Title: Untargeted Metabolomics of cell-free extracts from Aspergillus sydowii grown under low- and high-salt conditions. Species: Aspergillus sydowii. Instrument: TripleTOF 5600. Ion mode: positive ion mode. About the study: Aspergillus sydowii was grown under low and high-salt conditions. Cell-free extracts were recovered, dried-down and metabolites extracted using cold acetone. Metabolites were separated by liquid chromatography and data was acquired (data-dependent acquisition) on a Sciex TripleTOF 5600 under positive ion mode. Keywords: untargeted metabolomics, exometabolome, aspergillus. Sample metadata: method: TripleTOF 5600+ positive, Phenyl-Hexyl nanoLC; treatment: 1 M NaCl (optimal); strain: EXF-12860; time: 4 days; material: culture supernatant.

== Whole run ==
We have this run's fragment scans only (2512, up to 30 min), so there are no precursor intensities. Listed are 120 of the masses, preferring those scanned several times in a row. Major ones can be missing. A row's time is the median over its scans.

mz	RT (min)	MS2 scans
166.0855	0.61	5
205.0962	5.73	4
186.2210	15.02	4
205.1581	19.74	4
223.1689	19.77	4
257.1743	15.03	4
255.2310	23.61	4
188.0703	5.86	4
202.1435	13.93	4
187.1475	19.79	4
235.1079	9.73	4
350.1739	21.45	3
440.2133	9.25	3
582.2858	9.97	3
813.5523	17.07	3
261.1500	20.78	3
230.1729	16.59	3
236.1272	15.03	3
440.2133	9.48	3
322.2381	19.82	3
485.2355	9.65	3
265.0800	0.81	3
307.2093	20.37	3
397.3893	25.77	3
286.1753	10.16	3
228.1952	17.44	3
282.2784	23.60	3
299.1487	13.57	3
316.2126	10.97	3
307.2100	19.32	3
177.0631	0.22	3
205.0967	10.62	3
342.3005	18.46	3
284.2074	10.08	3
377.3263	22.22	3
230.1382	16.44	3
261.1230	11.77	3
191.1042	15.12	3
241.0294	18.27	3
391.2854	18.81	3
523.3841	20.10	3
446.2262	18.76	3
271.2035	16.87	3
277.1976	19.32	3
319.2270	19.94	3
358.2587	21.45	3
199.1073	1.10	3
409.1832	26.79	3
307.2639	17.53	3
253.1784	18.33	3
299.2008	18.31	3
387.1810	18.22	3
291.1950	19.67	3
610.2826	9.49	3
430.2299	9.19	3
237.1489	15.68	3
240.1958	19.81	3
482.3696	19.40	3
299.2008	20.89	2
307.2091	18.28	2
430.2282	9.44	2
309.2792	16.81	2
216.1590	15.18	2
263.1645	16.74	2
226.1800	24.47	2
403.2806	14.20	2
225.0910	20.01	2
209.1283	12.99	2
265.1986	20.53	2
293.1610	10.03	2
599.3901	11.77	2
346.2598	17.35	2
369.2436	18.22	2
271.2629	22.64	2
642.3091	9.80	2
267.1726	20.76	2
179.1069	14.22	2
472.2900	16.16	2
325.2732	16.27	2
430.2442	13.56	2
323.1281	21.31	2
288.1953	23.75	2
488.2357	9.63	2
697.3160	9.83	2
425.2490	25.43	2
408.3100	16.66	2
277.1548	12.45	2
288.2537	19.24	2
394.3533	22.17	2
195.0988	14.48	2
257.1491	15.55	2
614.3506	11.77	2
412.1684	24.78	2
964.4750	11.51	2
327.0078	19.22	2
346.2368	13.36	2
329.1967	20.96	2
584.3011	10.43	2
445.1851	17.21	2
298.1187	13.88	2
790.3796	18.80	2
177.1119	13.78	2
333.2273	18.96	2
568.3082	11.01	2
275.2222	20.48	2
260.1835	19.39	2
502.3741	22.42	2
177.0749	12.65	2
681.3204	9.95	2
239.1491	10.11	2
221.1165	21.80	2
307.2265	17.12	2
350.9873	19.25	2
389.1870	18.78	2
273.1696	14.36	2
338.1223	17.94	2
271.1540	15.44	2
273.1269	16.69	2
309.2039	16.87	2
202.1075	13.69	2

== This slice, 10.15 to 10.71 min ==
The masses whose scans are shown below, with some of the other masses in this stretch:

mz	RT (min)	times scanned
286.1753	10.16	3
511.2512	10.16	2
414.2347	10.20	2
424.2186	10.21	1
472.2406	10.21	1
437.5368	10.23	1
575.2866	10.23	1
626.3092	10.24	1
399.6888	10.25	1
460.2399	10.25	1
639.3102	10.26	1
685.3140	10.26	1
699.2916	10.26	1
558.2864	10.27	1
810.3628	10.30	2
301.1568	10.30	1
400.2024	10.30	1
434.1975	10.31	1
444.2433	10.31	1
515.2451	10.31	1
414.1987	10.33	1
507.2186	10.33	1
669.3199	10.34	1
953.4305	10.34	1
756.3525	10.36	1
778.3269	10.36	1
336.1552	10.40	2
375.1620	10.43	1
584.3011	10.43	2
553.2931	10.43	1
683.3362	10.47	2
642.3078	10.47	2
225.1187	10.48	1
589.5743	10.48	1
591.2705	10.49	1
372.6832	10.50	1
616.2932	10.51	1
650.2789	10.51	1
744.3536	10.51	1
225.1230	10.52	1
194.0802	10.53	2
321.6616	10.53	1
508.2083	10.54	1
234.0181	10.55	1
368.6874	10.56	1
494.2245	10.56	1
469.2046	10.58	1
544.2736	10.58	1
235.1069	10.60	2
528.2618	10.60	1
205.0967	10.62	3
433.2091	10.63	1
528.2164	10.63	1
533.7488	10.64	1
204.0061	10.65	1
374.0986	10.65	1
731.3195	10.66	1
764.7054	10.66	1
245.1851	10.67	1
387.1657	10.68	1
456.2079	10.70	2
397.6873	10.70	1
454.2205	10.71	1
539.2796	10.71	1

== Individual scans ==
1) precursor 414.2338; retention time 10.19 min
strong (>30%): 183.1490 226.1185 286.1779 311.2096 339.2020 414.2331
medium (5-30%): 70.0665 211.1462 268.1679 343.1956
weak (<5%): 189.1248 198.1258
C18H32N5O6+; most likely C18H31N5O6 as [M+H]+. No structure assigned. Confidence 0.98. Class: Polypeptides.
Peak formulas, by exact mass: 70.0665 = C4H8N+; 183.1490 = C10H19N2O+; 189.1248 = C8H17N2O3+; 211.1462 = C11H19N2O2+; 226.1185 = C10H16N3O3+; 268.1679 = C13H22N3O3+; 286.1779 = C13H24N3O4+; 311.2096 = C15H27N4O3+; 339.2020 = C16H27N4O4+ (loss of C2H5NO2); 343.1956 = C15H27N4O5+ (loss of C3H5NO); 414.2331 = C18H32N5O6+ (precursor)

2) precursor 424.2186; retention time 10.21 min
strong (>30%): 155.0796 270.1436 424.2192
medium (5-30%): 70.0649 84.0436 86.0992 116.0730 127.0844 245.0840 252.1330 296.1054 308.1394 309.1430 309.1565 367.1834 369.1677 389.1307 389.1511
Ion formula probably C19H30N5O6+. Confidence 0.57.
Peak formulas, by exact mass: 70.0649 = C4H8N+; 84.0436 = C4H6NO+; 296.1054 = C16H14N3O3+; 308.1394 = C18H18N3O2+; 309.1430 = C15H21N2O5+; 309.1565 = C14H21N4O4+; 367.1834 = C18H27N2O6+ (loss of CH3N3); 424.2192 = C19H30N5O6+ (precursor)
Ranked candidates for C19H29N5O6 [M+H]+: 0.34 NCC(=O)N1CCCC1C(=O)N1CCCC1C(=O)N1CCCC1C(=O)NCC(=O)O; 0.10 NCC(=O)N1CCCC1C(=O)N1CCCC1C(=O)NCC(=O)N1CCCC1C(=O)O; 0.05 O=C(NCC(=O)N1CCCC1C(=O)NCC(=O)N1CCCC1C(=O)O)C1CCCN1; 0.51 none of these

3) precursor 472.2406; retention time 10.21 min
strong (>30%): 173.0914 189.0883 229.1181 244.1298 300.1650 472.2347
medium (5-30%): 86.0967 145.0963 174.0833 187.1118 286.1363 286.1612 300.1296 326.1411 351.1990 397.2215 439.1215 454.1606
Ion formula probably C20H34N5O8+. Confidence 0.61.
Peak formulas, by exact mass: 86.0967 = C5H12N+; 145.0963 = C6H13N2O2+; 173.0914 = C7H13N2O3+; 187.1118 = C13H15O+; 189.0883 = C7H13N2O4+; 229.1181 = C10H17N2O4+; 244.1298 = C10H18N3O4+; 286.1363 = C7H20N5O7+; 286.1612 = C9H24N3O7+; 300.1296 = C11H18N5O5+; 351.1990 = C16H31O8+
Ranked candidates for C20H33N5O8 [M+H]+: 0.38 CC(C)CC1NC(=O)C(C)NC(=O)C(C)NC(=O)C(C(C)O)NC(=O)C(CC(=O)O)NC1=O; 0.06 CCC(C)C1NC(=O)C(C)NC(=O)C(C)NC(=O)C(C(C)O)NC(=O)C(CC(=O)O)NC1=O; 0.56 none of these

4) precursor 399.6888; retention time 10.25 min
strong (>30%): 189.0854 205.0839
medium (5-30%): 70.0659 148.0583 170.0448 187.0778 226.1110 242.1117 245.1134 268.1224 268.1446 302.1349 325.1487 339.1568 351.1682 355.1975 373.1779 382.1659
By mass alone: 70.0659 C4H8N+.

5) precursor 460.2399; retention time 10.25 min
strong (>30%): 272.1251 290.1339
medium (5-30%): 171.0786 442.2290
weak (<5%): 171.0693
C19H34N5O8+; most likely C19H33N5O8 as [M+H]+. No structure assigned. Confidence 0.95. Class: Carboxylic acids and derivatives.
Peak formulas, by exact mass: 272.1251 = C11H18N3O5+; 442.2290 = C19H32N5O7+ (loss of H2O)

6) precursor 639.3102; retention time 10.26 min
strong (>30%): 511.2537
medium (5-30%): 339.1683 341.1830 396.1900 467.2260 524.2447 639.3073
Tentative formulas, best first: C31H47N2O12+, score 0.15.

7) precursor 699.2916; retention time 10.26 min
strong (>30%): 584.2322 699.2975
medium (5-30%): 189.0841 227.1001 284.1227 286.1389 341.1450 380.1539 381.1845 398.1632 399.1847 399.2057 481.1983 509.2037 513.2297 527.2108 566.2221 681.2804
Precursor loses H2O to 681.2804. Tentative formulas, best first: C39H43N2O10+, score 0.19.

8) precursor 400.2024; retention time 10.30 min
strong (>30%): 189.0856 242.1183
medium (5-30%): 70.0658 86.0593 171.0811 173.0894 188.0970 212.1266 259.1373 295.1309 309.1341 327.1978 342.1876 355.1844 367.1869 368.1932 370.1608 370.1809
By mass alone: 86.0593 C4H8NO+, 70.0658 C4H8N+.

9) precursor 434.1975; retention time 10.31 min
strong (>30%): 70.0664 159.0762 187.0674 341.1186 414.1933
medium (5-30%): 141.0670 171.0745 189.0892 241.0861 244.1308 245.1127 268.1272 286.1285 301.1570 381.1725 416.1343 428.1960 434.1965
Precursor loses HF to 414.1933. By mass alone: 70.0664 C4H8N+. Commonly read as 70.0664 (proline immonium), though other structures fit.

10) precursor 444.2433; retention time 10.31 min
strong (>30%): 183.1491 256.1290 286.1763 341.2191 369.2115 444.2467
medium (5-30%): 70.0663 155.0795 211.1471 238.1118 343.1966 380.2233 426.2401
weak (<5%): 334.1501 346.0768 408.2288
Ion formula probably C19H34N5O7+. Confidence 0.58.
Peak formulas, by exact mass: 70.0663 = C4H8N+; 183.1491 = C10H19N2O+; 211.1471 = C16H19+; 256.1290 = C11H18N3O4+; 286.1763 = C13H24N3O4+; 341.2191 = C16H29N4O4+; 343.1966 = C15H27N4O5+; 369.2115 = C17H29N4O5+ (loss of C2H5NO2); 408.2288 = C19H30N5O5+ (loss of 2 H2O); 444.2467 = C19H34N5O7+ (precursor)
Ranked candidates for C19H33N5O7 [M+H]+: 0.11 CC(C)CC(NC(=O)C1CCCN1C(=O)C(C)NC(=O)C(N)CO)C(=O)NCC(=O)O (in silico); 0.89 none of these

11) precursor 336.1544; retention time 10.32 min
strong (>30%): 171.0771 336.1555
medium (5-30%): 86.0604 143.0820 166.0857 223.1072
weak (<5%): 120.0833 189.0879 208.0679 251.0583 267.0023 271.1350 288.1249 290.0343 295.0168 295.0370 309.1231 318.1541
C16H22N3O5+; most likely C16H21N3O5 as [M+H]+. No structure assigned. Confidence 0.94. Class: Carboxylic acids and derivatives.
Peak formulas, by exact mass: 86.0604 = C4H8NO+; 143.0820 = C6H11N2O2+; 166.0857 = C9H12NO2+; 171.0771 = C7H11N2O3+; 189.0879 = C7H13N2O4+; 223.1072 = C11H15N2O3+; 336.1555 = C16H22N3O5+ (precursor)
Ranked candidates for C16H21N3O5 [M+H]+: 0.19 O=C(CNC(=O)C1CC(O)CN1)NC(Cc1ccccc1)C(=O)O (in silico); 0.81 none of these

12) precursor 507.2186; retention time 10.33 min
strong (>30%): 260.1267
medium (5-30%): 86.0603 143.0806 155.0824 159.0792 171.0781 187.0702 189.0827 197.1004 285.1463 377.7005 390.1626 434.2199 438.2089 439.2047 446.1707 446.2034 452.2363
Tentative formulas, best first: C26H36KN4O2S+, score 0.54. The first would be C26H36N4O2S as [M+K]+. Under C26H36KN4O2S+: fragment formulas: 452.2363 C26H34N3O2S+, 446.2034 C25H33KN3S+, 446.1707 C24H29KN3OS+, 434.2199 C24H33KN3O2+, 285.1463 C14H22KN4+, 197.1004 C11H17OS+, 171.0781 C7H16KO2+, 143.0806 C6H11N2O2+, 86.0603 C4H8NO+.

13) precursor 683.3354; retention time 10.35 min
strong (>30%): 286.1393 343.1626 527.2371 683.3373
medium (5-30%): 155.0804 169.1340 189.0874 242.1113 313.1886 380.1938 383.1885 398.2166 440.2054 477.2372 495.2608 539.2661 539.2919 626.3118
Tentative formulas, best first: C33H51N2O13+, score 0.09.

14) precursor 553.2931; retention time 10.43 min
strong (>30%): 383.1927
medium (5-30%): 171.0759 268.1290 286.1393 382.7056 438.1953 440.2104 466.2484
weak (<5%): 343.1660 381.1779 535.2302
Tentative formulas, best first: C28H45N2O7S+, score 0.14.

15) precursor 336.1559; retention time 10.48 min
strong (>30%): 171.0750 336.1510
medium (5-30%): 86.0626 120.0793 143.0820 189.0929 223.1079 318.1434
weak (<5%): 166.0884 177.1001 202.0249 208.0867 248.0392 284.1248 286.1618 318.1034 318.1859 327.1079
Tentative formulas, best first: C16H22N3O5+, score 0.50. The first would be C16H21N3O5 as [M+H]+. Under C16H22N3O5+: peaks explained: 318.1434 C16H20N3O4+, 284.1248 C12H18N3O5+, 223.1079 C11H15N2O3+, 208.0867 C13H10N3+, 189.0929 C12H13O2+, 171.0750 C7H11N2O3+, 143.0820 C6H11N2O2+.

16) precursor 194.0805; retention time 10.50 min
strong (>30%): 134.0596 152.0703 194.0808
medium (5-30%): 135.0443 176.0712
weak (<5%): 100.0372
Ion formula C10H12NO3+; adduct and structure open. Confidence 1.00.
Peak formulas, by exact mass: 134.0596 = C8H8NO+ (loss of C2H4O2); 135.0443 = C8H7O2+ (loss of C2H5NO); 152.0703 = C8H10NO2+ (loss of C2H2O); 176.0712 = C10H10NO2+ (loss of H2O); 194.0808 = C10H12NO3+ (precursor)

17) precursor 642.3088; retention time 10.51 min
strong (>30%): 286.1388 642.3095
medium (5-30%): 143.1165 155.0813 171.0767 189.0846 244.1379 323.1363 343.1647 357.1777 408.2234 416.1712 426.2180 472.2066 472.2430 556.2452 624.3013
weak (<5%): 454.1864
Precursor loses H2O to 624.3013.

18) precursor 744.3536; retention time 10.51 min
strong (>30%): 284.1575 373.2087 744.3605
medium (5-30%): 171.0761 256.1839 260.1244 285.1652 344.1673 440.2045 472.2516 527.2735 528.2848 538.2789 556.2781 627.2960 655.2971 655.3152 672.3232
Unknown.

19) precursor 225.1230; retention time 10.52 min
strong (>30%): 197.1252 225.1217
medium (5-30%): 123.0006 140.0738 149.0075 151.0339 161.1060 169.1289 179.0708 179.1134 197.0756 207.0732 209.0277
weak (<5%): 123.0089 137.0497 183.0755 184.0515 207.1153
Ion formula probably C11H17N2O3+. This ion alone may not settle the call.

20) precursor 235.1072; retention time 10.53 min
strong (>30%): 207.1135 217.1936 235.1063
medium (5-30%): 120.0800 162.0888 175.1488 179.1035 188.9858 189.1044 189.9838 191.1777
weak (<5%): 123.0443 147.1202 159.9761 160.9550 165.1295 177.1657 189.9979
Ion formula probably C12H15N2O3+.

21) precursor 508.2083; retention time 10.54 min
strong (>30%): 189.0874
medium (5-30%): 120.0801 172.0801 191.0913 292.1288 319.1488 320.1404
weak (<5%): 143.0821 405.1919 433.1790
Tentative formulas, best first: C27H30N3O7+, score 0.36.

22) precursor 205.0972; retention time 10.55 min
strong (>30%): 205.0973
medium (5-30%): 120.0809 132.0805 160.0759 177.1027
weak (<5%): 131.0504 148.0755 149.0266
[M+H]+ of C11H12N2O2; a weak lead is O=C1CNC(=O)C(Cc2ccccc2)N1 or something close to it. Confidence 0.56. Class: Carboxylic acids and derivatives.
Peak formulas, by exact mass: 120.0809 = C8H10N+ (loss of C3H3NO2); 131.0504 = C9H7O+ (loss of C2H6N2O); 132.0805 = C9H10N+ (loss of C2H3NO2); 148.0755 = C9H10NO+ (loss of C2H3NO); 160.0759 = C10H10NO+ (loss of CH3NO); 177.1027 = C10H13N2O+ (loss of CO); 205.0973 = C11H13N2O2+ (precursor)

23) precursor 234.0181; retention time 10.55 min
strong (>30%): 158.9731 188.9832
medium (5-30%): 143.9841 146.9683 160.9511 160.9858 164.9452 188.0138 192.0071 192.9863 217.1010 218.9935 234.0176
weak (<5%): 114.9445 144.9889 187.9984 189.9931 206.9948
Likely inorganic or metal-containing ion. Confidence 0.80.

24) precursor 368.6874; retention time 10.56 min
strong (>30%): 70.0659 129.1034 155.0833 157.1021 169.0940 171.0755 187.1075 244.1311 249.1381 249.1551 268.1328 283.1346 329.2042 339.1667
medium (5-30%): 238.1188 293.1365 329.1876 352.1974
By mass alone: 157.1021 C12H13+, 70.0659 C4H8N+. Commonly read as 70.0659 (proline immonium), though other structures fit.

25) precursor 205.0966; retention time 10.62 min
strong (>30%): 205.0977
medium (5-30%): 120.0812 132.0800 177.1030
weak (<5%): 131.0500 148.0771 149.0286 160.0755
Ion formula C11H13N2O2+; adduct and structure open. Confidence 1.00. Class: Carboxylic acids and derivatives.
Peak formulas, by exact mass: 120.0812 = C8H10N+ (loss of C3H3NO2); 131.0500 = C9H7O+ (loss of C2H6N2O); 132.0800 = C9H10N+ (loss of C2H3NO2); 148.0771 = C9H10NO+ (loss of C2H3NO); 160.0755 = C10H10NO+ (loss of CH3NO); 177.1030 = C10H13N2O+ (loss of CO); 205.0977 = C11H13N2O2+ (precursor)

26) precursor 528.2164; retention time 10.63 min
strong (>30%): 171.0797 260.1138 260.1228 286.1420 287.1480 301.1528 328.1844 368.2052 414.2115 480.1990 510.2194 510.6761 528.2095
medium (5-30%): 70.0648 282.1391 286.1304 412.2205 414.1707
By mass alone: 70.0648 C4H8N+. Commonly read as 70.0648 (proline immonium), though other structures fit.

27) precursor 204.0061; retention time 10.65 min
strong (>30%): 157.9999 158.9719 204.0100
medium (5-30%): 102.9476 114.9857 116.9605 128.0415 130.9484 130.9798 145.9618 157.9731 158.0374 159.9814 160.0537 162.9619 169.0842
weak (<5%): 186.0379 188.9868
Likely inorganic or metal-containing ion. Confidence 0.80.

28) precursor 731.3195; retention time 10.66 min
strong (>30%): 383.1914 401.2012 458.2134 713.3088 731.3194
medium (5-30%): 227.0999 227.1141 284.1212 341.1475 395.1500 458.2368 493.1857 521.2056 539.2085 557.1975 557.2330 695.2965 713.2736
Precursor loses H2O to 713.3088, 2 H2O to 695.2965. Tentative formulas, best first: C40H47N2O11+, score 0.46.

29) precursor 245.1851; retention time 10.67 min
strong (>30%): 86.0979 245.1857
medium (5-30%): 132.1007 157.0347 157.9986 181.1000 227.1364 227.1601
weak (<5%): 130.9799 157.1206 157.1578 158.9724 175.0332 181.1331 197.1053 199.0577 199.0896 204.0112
C12H25N2O3+; most likely C12H24N2O3 as [M+H]+. No structure assigned.

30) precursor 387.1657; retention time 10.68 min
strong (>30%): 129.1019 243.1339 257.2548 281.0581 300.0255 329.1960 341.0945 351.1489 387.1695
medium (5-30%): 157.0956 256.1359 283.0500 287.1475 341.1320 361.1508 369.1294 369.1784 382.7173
Unassigned.

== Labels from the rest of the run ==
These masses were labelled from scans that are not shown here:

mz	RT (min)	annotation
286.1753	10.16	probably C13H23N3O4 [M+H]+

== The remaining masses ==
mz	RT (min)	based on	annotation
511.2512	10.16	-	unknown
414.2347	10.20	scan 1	probably C18H31N5O6 [M+H]+
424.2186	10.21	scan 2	tentatively C19H30N5O6+
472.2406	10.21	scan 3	tentatively C20H34N5O8+
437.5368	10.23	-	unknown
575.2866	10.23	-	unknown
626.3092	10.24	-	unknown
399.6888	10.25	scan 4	unknown
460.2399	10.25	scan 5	probably C19H33N5O8 [M+H]+
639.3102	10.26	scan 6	unknown
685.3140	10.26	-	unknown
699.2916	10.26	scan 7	unknown
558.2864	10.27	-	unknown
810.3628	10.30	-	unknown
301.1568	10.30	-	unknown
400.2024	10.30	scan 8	unknown
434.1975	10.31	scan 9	unknown
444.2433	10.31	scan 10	tentatively C19H34N5O7+
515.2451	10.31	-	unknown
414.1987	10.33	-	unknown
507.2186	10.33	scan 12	unknown
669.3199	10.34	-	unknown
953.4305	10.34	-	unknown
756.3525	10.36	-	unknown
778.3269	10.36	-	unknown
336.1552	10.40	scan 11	probably C16H21N3O5 [M+H]+
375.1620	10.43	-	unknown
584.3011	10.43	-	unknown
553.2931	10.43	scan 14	unknown
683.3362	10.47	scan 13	unknown
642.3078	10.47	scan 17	unknown
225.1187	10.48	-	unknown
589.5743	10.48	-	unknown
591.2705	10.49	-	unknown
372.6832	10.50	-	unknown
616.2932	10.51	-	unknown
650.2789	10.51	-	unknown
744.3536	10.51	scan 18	unknown
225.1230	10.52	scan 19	tentatively C11H17N2O3+
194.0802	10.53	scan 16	C10H12NO3+
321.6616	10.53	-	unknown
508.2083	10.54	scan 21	unknown
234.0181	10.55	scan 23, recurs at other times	probably an inorganic or metal-containing ion (perhaps background, or a peak's tail)
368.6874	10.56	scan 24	unknown
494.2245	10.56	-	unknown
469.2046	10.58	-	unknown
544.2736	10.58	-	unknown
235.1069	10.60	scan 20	tentatively C12H15N2O3+
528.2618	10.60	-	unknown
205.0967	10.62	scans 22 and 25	tentatively O=C1CNC(=O)C(Cc2ccccc2)N1 or an isomer, C11H12N2O2 [M+H]+
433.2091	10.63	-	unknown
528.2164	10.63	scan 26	unknown
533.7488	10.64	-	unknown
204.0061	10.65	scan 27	probably an inorganic or metal-containing ion
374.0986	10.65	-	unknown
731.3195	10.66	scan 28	unknown
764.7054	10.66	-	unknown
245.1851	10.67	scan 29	probably C12H24N2O3 [M+H]+
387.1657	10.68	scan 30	unknown
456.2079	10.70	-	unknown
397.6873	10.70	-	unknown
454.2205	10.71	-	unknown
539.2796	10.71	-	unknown